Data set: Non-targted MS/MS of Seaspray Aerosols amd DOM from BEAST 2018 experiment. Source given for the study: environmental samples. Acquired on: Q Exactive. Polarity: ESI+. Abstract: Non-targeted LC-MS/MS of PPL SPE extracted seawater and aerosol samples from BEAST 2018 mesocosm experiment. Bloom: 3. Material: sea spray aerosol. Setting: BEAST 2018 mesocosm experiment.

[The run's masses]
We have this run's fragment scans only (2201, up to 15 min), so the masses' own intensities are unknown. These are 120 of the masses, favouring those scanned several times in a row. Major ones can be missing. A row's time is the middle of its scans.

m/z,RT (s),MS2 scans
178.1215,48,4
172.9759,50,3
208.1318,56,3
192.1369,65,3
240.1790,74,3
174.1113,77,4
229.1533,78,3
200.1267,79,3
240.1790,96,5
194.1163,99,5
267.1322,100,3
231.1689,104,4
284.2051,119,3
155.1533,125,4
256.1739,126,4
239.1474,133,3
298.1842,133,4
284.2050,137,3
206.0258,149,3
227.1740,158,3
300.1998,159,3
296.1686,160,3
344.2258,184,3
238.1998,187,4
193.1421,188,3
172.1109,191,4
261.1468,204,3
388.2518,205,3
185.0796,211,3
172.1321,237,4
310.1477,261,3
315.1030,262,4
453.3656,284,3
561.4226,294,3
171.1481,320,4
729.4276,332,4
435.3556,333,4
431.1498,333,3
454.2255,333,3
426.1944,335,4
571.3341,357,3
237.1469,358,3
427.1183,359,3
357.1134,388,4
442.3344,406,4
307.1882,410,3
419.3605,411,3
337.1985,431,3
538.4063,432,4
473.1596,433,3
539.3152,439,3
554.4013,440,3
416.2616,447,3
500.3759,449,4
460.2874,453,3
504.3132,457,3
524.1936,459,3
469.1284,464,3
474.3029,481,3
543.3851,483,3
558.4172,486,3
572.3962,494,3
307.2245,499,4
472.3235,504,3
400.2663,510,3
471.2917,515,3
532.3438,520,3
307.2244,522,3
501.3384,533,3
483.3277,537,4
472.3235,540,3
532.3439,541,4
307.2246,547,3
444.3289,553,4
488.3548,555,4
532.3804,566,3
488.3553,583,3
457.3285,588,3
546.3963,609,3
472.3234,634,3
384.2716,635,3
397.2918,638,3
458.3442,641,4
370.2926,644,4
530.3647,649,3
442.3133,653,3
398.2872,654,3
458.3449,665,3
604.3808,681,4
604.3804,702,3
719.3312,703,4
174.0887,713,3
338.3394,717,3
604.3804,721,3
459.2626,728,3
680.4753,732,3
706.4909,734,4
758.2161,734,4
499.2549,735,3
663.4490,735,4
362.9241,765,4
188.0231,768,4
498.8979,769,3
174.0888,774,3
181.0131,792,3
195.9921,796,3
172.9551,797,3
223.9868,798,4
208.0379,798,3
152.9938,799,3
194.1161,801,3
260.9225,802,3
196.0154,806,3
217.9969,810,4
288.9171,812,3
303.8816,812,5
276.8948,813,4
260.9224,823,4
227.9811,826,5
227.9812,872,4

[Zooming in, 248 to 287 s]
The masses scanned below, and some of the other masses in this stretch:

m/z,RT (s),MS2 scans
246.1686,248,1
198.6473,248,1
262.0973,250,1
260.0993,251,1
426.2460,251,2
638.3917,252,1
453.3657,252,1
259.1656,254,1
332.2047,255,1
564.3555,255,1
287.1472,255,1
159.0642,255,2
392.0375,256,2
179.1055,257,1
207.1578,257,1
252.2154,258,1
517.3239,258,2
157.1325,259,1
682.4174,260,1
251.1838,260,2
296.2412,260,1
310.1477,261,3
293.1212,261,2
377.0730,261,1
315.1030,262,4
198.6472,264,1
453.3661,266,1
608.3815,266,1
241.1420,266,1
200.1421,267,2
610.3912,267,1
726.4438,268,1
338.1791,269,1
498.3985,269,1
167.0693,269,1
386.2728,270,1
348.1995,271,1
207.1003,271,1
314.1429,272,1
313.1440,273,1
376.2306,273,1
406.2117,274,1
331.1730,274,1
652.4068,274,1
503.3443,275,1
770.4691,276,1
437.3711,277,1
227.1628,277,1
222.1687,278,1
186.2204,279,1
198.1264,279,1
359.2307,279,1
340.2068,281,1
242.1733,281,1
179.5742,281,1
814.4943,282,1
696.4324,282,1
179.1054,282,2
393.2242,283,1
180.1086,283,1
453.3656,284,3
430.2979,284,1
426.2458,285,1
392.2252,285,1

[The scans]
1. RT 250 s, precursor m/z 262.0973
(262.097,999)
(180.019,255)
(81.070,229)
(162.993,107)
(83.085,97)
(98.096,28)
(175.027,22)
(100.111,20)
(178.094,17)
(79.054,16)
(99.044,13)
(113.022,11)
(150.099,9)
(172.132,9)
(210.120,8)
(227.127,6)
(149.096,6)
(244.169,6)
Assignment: Ranked ion formulas (unconfirmed): C15H17ClNO+, score 0.61. Assuming C15H17ClNO+: assigned product ions: 180.019 C9H7ClNO+, 162.993 C9H4ClO+, 98.096 C6H12N+, 83.085 C6H11+, 81.070 C6H9+, 79.054 C6H7+.

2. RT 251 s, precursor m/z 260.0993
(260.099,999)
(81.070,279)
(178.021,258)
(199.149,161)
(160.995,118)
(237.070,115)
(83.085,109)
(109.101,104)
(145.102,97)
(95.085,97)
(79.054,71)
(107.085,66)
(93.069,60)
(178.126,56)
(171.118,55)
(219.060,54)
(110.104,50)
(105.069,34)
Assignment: Low-mass fragments fit 109.101 C8H13+, 107.085 C8H11+, 105.069 C8H9+, 95.085 C7H11+, 93.069 C7H9+, 83.085 C6H11+, 81.070 C6H9+, 79.054 C6H7+.

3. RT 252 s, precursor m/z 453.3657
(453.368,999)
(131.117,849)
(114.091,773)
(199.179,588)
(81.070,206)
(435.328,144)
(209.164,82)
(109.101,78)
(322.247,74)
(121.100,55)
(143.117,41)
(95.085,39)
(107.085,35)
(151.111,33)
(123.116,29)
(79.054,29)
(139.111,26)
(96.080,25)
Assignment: Ion C26H49N2O4+, likely [M+H]+ of C26H48N2O4; structure open. Confidence 0.70.
Peak formulas, by exact mass: 81.070: C6H9+; 95.085: C7H11+; 107.085: C8H11+; 109.101: C8H13+; 114.091: C6H12NO+; 121.100: C9H13+; 131.117: C6H15N2O+; 143.117: C7H15N2O+; 199.179: C11H23N2O+; 209.164: C12H21N2O+; 453.368: C26H49N2O4+ precursor

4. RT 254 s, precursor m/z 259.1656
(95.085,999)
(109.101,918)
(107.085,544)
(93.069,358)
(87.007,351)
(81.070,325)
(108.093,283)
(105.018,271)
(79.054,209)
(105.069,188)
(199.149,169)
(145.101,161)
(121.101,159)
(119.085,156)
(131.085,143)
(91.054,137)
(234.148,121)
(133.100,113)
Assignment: Low-mass fragments fit 133.100 C10H13+, 121.101 C9H13+, 119.085 C9H11+, 109.101 C8H13+, 107.085 C8H11+, 105.069 C8H9+, 105.018 C3H5O4+, 95.085 C7H11+, 93.069 C7H9+, 91.054 C7H7+, 87.007 C3H3O3+, 81.070 C6H9+, 79.054 C6H7+.

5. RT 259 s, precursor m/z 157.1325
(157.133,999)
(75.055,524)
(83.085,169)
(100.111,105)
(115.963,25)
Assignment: Tentatively 1-cyclohexyl-3-methylurea, CNC(=O)NC1CCCCC1 (C8H16N2O, [M+H]+). Confidence 0.61.
Peak formulas, by exact mass: 75.055: C2H7N2O+ loss of C6H10; 83.085: C6H11+ loss of C2H6N2O; 100.111: C6H14N+ loss of C2H3NO; 157.133: C8H17N2O+ precursor
Candidates for C8H16N2O [M+H]+, with the chance of each: 0.61 1-cyclohexyl-3-methylurea, CNC(=O)NC1CCCCC1; 0.39 none of these

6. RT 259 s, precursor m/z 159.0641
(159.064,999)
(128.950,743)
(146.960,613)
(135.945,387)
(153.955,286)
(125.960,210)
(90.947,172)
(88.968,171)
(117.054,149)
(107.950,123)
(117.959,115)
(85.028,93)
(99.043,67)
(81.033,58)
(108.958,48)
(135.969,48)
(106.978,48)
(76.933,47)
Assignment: Reads as inorganic or metal-containing ion. Confidence 0.80.

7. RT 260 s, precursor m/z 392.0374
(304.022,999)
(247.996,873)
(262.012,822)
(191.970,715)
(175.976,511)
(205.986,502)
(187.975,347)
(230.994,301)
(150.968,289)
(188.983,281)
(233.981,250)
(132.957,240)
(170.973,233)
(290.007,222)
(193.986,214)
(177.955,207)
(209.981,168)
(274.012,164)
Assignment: Reads as iron adduct ion (FeC13H20O10+). Confidence 0.78.

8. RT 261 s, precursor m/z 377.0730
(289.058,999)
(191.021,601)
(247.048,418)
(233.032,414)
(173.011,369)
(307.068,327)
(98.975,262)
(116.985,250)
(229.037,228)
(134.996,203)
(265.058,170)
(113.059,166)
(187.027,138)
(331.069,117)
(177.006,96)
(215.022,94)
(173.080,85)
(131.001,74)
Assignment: Reads as metal adduct ion. Confidence 0.60.

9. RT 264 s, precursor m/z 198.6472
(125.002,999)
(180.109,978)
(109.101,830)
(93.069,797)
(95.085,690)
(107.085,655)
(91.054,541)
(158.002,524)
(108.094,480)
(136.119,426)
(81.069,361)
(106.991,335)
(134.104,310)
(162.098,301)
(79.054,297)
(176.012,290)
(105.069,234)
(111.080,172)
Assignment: Unassigned.

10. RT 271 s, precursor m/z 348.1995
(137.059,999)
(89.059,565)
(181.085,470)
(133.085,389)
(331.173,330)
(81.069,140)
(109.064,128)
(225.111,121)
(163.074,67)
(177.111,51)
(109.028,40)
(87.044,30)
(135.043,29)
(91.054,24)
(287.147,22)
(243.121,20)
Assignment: Ion C16H30NO7+, likely [M+NH4]+ of C16H26O7; structure open. Confidence 1.00. Class: Phenol ethers.
Peak formulas, by exact mass: 81.069: C6H9+; 89.059: C4H9O2+; 109.064: C7H9O+; 133.085: C6H13O3+; 137.059: C8H9O2+; 163.074: C10H11O2+; 177.111: C8H17O4+; 181.085: C10H13O3+; 331.173: C16H27O7+ loss of NH3
Candidates for C16H26O7 [M+NH4]+, with the chance of each: 0.09 OCCOCCOCCOCCOCCOc1ccc(O)cc1 (in silico); 0.03 OCCOCCOCCOCCOCCOc1ccccc1O (in silico); 0.88 none of these

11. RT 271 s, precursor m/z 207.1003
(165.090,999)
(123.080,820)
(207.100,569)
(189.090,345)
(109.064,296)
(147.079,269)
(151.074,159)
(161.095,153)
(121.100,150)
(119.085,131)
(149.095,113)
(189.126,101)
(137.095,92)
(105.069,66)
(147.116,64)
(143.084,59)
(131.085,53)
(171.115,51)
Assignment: Composition C12H15O3+; not identified further. Confidence 1.00.
Peak formulas, by exact mass: 105.069: C8H9+; 109.064: C7H9O+ loss of C5H6O2; 119.085: C9H11+ loss of C3H4O3; 121.100: C9H13+ loss of C3H2O3; 123.080: C8H11O+ loss of C4H4O2; 131.085: C10H11+ loss of C2H4O3; 137.095: C9H13O+ loss of C3H2O2; 143.084: C11H11+ loss of CH2O2 + H2O; 147.079: C10H11O+ loss of C2H4O2; 149.095: C10H13O+ loss of C2H2O2; 151.074: C9H11O2+ loss of C3H4O; 161.095: C11H13O+ loss of CH2O2; 165.090: C10H13O2+ loss of C2H2O; 189.090: C12H13O2+ loss of H2O; 207.100: C12H15O3+ precursor

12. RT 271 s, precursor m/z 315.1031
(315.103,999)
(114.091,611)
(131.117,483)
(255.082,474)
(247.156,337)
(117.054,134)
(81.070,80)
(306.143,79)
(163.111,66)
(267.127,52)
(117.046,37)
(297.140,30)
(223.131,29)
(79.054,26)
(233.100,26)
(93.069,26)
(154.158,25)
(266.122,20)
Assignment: Ion C12H20NaO8+, likely [M+Na]+ of C12H20O8; structure open.

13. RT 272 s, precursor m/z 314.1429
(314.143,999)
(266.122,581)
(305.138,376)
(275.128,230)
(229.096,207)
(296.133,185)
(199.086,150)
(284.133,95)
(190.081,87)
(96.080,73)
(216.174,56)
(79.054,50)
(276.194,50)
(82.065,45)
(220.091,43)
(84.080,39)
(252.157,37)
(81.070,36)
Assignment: Neutral losses: H2O to 296.133, CH2O to 284.133. Low-mass fragments fit 96.080 C6H10N+, 84.080 C5H10N+, 82.065 C5H8N+, 81.070 C6H9+, 79.054 C6H7+.

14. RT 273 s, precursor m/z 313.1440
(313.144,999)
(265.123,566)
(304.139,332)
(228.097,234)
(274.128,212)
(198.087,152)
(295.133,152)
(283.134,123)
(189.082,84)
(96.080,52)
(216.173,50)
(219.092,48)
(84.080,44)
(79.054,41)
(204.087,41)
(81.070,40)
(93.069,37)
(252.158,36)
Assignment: Neutral losses: H2O to 295.133, CH2O to 283.134. Low-mass fragments fit 96.080 C6H10N+, 93.069 C7H9+, 84.080 C5H10N+, 81.070 C6H9+, 79.054 C6H7+.

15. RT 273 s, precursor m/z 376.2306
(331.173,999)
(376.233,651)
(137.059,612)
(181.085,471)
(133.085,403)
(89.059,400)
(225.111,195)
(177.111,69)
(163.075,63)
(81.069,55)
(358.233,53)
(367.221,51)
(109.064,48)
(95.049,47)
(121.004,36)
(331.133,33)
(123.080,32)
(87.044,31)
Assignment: Neutral losses: C2H7N to 331.173. Ranked ion formulas (unconfirmed): C18H34NO7+, score 0.69. Assuming C18H34NO7+: peaks explained: 331.173 C16H27O7+, 181.085 C10H13O3+, 177.111 C8H17O4+, 163.075 C10H11O2+, 137.059 C8H9O2+, 133.085 C6H13O3+, 109.064 C7H9O+, 95.049 C6H7O+, 89.059 C4H9O2+, 81.069 C6H9+.

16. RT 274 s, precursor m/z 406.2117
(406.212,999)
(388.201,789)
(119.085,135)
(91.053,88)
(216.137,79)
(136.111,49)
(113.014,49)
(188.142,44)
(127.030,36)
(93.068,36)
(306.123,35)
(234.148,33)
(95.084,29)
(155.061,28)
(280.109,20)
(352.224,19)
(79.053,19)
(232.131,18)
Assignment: Ion C23H33ClNO3+, likely [M+H]+ of C23H32ClNO3; structure open. Confidence 0.91.
Peak formulas, by exact mass: 113.014: C6H6Cl+; 119.085: C9H11+; 127.030: C7H8Cl+; 136.111: C9H14N+; 188.142: C13H18N+; 216.137: C14H18NO+; 234.148: C14H20NO2+; 306.123: C17H21ClNO2+; 388.201: C23H31ClNO2+ loss of H2O; 406.212: C23H33ClNO3+ precursor
Candidates for C23H32ClNO3 [M+H]+, with the chance of each: 0.19 halichlorine, CC1C=CC(O)C=C(Cl)CCOC(=O)C2=CCC3CCCC4(CCCC14)N3C2; 0.81 none of these

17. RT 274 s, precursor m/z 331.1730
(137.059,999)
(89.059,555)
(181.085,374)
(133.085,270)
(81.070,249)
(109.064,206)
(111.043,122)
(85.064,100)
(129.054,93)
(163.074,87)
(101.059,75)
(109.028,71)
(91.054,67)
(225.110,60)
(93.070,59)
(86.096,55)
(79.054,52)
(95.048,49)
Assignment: Elutes with scan 10, and the two masses fit one molecule, C16H26O7, as [M+NH4]+ there and [M+H]+ here. The ion is then C16H27O7+.
Peak formulas, by exact mass: 79.054: C6H7+; 81.070: C6H9+; 85.064: C5H9O+; 89.059: C4H9O2+; 91.054: C7H7+; 93.070: C7H9+; 95.048: C6H7O+; 101.059: C5H9O2+; 109.028: C6H5O2+; 109.064: C7H9O+; 111.043: C6H7O2+; 129.054: C6H9O3+; 133.085: C6H13O3+; 137.059: C8H9O2+; 163.074: C10H11O2+; 181.085: C10H13O3+; 225.110: C12H17O4+

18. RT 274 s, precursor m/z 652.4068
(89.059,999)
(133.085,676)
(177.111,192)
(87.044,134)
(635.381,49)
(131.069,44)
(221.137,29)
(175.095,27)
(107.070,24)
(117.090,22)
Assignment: Formula C28H58O15, ion [M+NH4]+. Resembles HO-PEG14-OH (OCCOCCOCCOCCOCCOCCOCCOCCOCCOCCOCCOCCOCCOCCO) but not peak for peak; possibly an isomer.
Peak formulas, by exact mass: 87.044: C4H7O2+; 89.059: C4H9O2+; 117.090: C6H13O2+; 131.069: C6H11O3+; 133.085: C6H13O3+; 175.095: C8H15O4+; 177.111: C8H17O4+; 221.137: C10H21O5+

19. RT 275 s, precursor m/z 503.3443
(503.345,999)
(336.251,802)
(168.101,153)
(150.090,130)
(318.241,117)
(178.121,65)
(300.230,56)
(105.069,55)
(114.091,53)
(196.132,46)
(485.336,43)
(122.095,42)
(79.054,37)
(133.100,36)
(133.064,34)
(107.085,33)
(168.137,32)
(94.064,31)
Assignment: Composition C29H47N2O5+; not identified further. Confidence 0.97.
Peak formulas, by exact mass: 79.054: C6H7+; 105.069: C8H9+; 107.085: C8H11+; 114.091: C6H12NO+; 122.095: C8H12N+; 133.064: C9H9O+; 133.100: C10H13+; 150.090: C9H12NO+; 168.101: C9H14NO2+; 168.137: C10H18NO+; 178.121: C11H16NO+; 196.132: C11H18NO2+; 300.230: C20H30NO+; 318.241: C20H32NO2+; 336.251: C20H34NO3+; 503.345: C29H47N2O5+ precursor

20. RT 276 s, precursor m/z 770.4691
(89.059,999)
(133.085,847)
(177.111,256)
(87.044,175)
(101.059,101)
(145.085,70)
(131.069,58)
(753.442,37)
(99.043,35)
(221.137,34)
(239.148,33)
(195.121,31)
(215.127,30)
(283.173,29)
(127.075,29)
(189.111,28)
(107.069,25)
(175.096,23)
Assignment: Ion C33H72NO18+, likely [M+NH4]+ of C33H68O18; structure open. Confidence 0.90.
Peak formulas, by exact mass: 87.044: C4H7O2+; 89.059: C4H9O2+; 101.059: C5H9O2+; 131.069: C6H11O3+; 133.085: C6H13O3+; 145.085: C7H13O3+; 177.111: C8H17O4+
Candidates for C33H68O18 [M+NH4]+, with the chance of each: 0.13 OCCOCCOCCOCCOCCOCC(COCCOCCOCCOCCOCCO)OCCOCCOCCOCCOCCO; 0.87 none of these

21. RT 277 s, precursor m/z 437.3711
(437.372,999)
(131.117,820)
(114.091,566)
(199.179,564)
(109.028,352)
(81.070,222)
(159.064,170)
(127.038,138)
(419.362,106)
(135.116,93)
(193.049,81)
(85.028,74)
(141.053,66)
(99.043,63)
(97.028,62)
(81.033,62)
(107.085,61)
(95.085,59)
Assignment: Tentative composition C26H49N2O3+. Confidence 0.52.
Peak formulas, by exact mass: 81.033: C5H5O+; 81.070: C6H9+; 85.028: C4H5O2+; 95.085: C7H11+; 97.028: C5H5O2+; 99.043: C5H7O2+; 107.085: C8H11+; 109.028: C6H5O2+; 114.091: C6H12NO+; 127.038: C6H7O3+; 131.117: C6H15N2O+; 135.116: C10H15+; 141.053: C7H9O3+; 199.179: C11H23N2O+; 419.362: C26H47N2O2+ loss of H2O; 437.372: C26H49N2O3+ precursor

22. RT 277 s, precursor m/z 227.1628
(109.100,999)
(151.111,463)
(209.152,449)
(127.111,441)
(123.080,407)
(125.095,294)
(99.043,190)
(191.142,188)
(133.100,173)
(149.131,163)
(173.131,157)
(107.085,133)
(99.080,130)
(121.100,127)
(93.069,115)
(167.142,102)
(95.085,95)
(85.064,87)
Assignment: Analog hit: 7-methylidene-10-oxo-4-propan-2-ylundec-5-enoic acid | C=C(C=CC(CCC(=O)O)C(C)C)CCC(C)=O | [M+H]+ | delta -26.0157 | -C2H2. That gives C13H22O3 ([M+H]+). Treat the relationship as a lead only.
Peak formulas, by exact mass: 85.064: C5H9O+; 93.069: C7H9+; 95.085: C7H11+; 99.043: C5H7O2+; 107.085: C8H11+; 109.100: C8H13+; 121.100: C9H13+; 123.080: C8H11O+; 127.111: C8H15O+; 133.100: C10H13+; 149.131: C11H17+ loss of C2H6O3; 151.111: C10H15O+ loss of C3H8O2; 167.142: C11H19O+ loss of C2H4O2; 173.131: C13H17+ loss of 3 H2O; 191.142: C13H19O+ loss of 2 H2O; 209.152: C13H21O2+ loss of H2O

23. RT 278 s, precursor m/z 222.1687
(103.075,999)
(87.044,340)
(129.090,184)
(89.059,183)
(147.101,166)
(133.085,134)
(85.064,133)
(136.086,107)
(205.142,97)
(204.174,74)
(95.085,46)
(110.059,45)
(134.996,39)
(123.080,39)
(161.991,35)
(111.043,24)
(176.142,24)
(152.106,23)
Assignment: Composition C10H24NO4+; not identified further. Confidence 0.99.
Peak formulas, by exact mass: 85.064: C5H9O+; 87.044: C4H7O2+; 89.059: C4H9O2+; 95.085: C7H11+; 103.075: C5H11O2+; 129.090: C7H13O2+; 133.085: C6H13O3+ loss of C4H11NO; 147.101: C7H15O3+ loss of C3H9NO; 205.142: C10H21O4+ loss of NH3

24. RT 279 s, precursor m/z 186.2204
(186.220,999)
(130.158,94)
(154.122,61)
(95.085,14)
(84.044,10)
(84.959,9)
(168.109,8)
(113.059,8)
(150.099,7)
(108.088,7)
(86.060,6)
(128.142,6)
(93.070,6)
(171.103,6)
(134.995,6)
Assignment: Composition C12H28N+; not identified further. Confidence 0.98. Class: Organonitrogen compounds.
Peak formulas, by exact mass: 128.142: C8H18N+ loss of C4H10; 130.158: C8H20N+ loss of C4H8; 186.220: C12H28N+ precursor

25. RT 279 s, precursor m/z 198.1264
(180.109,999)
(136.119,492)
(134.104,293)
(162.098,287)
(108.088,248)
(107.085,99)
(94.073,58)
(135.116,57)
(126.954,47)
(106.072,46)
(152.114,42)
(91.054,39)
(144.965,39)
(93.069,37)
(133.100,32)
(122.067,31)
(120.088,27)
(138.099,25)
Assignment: Low-mass fragments fit 107.085 C8H11+.

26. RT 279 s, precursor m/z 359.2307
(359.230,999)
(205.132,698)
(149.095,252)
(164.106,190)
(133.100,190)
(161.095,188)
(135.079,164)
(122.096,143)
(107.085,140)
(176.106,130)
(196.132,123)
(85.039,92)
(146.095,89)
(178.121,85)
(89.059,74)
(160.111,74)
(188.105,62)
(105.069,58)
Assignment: Composition C21H31N2O3+; not identified further. Confidence 0.93.
Peak formulas, by exact mass: 85.039: C3H5N2O+; 105.069: C8H9+; 107.085: C8H11+; 122.096: C8H12N+; 133.100: C10H13+; 135.079: C9H11O+; 146.095: C10H12N+; 149.095: C10H13O+; 160.111: C11H14N+; 161.095: C11H13O+; 164.106: C10H14NO+; 176.106: C11H14NO+; 178.121: C11H16NO+; 188.105: C12H14NO+; 196.132: C11H18NO2+; 205.132: C12H17N2O+; 359.230: C21H31N2O3+ precursor

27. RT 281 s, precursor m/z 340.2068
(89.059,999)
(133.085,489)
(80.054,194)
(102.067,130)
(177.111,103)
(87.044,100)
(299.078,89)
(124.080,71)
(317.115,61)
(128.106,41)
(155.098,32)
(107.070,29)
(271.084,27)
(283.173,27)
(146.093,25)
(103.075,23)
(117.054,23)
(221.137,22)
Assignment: Low-mass fragments fit 133.085 C6H13O3+, 89.059 C4H9O2+, 87.044 C4H7O2+.

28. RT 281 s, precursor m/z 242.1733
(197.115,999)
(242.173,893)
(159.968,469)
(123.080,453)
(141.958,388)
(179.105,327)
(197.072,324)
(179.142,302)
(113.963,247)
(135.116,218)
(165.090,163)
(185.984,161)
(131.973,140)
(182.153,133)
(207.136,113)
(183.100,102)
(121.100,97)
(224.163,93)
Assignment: Ion C13H24NO3+, likely [M+NH4]+ of C13H20O3; structure open. Confidence 0.78.
Peak formulas, by exact mass: 121.100: C9H13+; 123.080: C8H11O+; 135.116: C10H15+; 165.090: C10H13O2+; 179.105: C11H15O2+; 179.142: C12H19O+ loss of CH5NO2; 182.153: C11H20NO+ loss of C2H4O2; 183.100: C10H15O3+ loss of C3H9N; 197.115: C11H17O3+ loss of C2H7N; 207.136: C13H19O2+ loss of H2O + NH3; 224.163: C13H22NO2+ loss of H2O; 242.173: C13H24NO3+ precursor

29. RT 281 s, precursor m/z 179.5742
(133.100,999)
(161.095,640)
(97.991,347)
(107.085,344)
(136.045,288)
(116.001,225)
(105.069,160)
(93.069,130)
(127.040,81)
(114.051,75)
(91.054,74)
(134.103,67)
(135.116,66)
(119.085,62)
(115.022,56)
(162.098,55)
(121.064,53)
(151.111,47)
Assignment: Unassigned.

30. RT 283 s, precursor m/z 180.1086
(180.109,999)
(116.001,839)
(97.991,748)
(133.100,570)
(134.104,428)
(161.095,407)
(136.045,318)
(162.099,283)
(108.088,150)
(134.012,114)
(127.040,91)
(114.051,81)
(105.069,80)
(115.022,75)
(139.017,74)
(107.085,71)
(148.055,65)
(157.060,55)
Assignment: Composition C11H15O2+; not identified further. What was isolated is the M+1 isotope of that ion.

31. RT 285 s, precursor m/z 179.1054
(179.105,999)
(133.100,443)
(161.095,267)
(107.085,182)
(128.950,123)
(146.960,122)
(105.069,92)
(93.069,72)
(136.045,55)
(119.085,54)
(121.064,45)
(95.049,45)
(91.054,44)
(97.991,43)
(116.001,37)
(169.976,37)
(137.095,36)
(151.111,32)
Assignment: Composition C11H15O2+; not identified further. Confidence 1.00.
Peak formulas, by exact mass: 91.054: C7H7+ loss of C4H8O2; 93.069: C7H9+ loss of C4H6O2; 95.049: C6H7O+ loss of C5H8O; 105.069: C8H9+ loss of C3H6O2; 107.085: C8H11+ loss of C3H4O2; 119.085: C9H11+ loss of C2H4O2; 121.064: C8H9O+ loss of C3H6O; 133.100: C10H13+ loss of CH2O2; 137.095: C9H13O+ loss of C2H2O; 151.111: C10H15O+ loss of CO; 161.095: C11H13O+ loss of H2O; 179.105: C11H15O2+ precursor

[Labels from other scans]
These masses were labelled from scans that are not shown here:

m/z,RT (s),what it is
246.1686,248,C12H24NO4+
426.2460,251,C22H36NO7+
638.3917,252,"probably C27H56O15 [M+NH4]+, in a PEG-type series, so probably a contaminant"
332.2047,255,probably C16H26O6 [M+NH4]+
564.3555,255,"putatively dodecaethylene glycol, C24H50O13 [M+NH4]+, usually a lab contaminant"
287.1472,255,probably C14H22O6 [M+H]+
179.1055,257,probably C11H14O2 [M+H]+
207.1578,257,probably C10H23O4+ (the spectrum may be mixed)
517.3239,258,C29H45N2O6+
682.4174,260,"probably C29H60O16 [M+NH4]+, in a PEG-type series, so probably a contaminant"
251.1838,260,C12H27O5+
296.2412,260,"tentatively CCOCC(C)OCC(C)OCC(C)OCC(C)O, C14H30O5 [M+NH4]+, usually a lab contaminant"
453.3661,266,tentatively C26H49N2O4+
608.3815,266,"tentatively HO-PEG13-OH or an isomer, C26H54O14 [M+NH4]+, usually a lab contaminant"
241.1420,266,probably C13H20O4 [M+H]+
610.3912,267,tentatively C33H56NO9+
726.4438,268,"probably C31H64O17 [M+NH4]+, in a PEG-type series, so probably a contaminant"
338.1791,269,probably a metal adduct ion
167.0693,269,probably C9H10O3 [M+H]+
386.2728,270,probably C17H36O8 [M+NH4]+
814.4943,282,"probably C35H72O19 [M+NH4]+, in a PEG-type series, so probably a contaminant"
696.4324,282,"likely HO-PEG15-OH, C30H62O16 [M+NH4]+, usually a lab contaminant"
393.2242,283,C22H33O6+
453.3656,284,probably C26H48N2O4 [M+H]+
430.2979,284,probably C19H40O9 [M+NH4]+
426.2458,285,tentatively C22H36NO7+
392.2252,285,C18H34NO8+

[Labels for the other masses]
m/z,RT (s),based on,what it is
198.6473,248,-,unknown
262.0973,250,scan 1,unknown
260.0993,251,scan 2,unknown
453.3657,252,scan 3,probably C26H48N2O4 [M+H]+
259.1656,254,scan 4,unknown
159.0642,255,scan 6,probably an inorganic or metal-containing ion
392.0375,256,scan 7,probably an iron adduct ion
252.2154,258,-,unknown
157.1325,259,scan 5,"tentatively 1-cyclohexyl-3-methylurea, C8H16N2O [M+H]+, usually a lab contaminant"
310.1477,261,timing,probably [M+NH4]+ of the molecule that gives 315.1030 (C12H20O8)
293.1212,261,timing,probably [M+H]+ of the molecule that gives 315.1030 (C12H20O8)
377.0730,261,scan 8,probably a metal adduct ion
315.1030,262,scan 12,probably C12H20O8 [M+Na]+
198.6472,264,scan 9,unknown
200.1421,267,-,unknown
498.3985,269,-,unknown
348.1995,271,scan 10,probably C16H26O7 [M+NH4]+
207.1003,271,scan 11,C12H15O3+
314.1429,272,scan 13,unknown
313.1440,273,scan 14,unknown
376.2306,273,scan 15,unknown
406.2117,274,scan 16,probably C23H32ClNO3 [M+H]+
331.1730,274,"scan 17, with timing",probably [M+H]+ of the molecule that gives 348.1995 (C16H26O7)
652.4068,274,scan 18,"tentatively HO-PEG14-OH or an isomer, C28H58O15 [M+NH4]+, usually a lab contaminant"
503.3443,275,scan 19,C29H47N2O5+
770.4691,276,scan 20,"probably C33H68O18 [M+NH4]+, in a PEG-type series, so probably a contaminant"
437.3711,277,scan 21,tentatively C26H49N2O3+
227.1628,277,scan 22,probably C13H22O3 [M+H]+
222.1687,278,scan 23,C10H24NO4+
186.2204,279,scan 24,C12H28N+
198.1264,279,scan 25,unknown
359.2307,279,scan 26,C21H31N2O3+
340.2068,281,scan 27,unknown
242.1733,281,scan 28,probably C13H20O3 [M+NH4]+
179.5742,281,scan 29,unknown
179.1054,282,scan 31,C11H15O2+
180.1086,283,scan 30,perhaps an isotope peak of C11H15O2+

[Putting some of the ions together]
- At 262 s, 3 masses probably come from one molecule, C12H20O8: 315.1030 [M+Na]+, 293.1212 [M+H]+ and 310.1477 [M+NH4]+.
- At 271 s, 2 masses probably come from one molecule, C16H26O7: 348.1995 [M+NH4]+ and 331.1730 [M+H]+.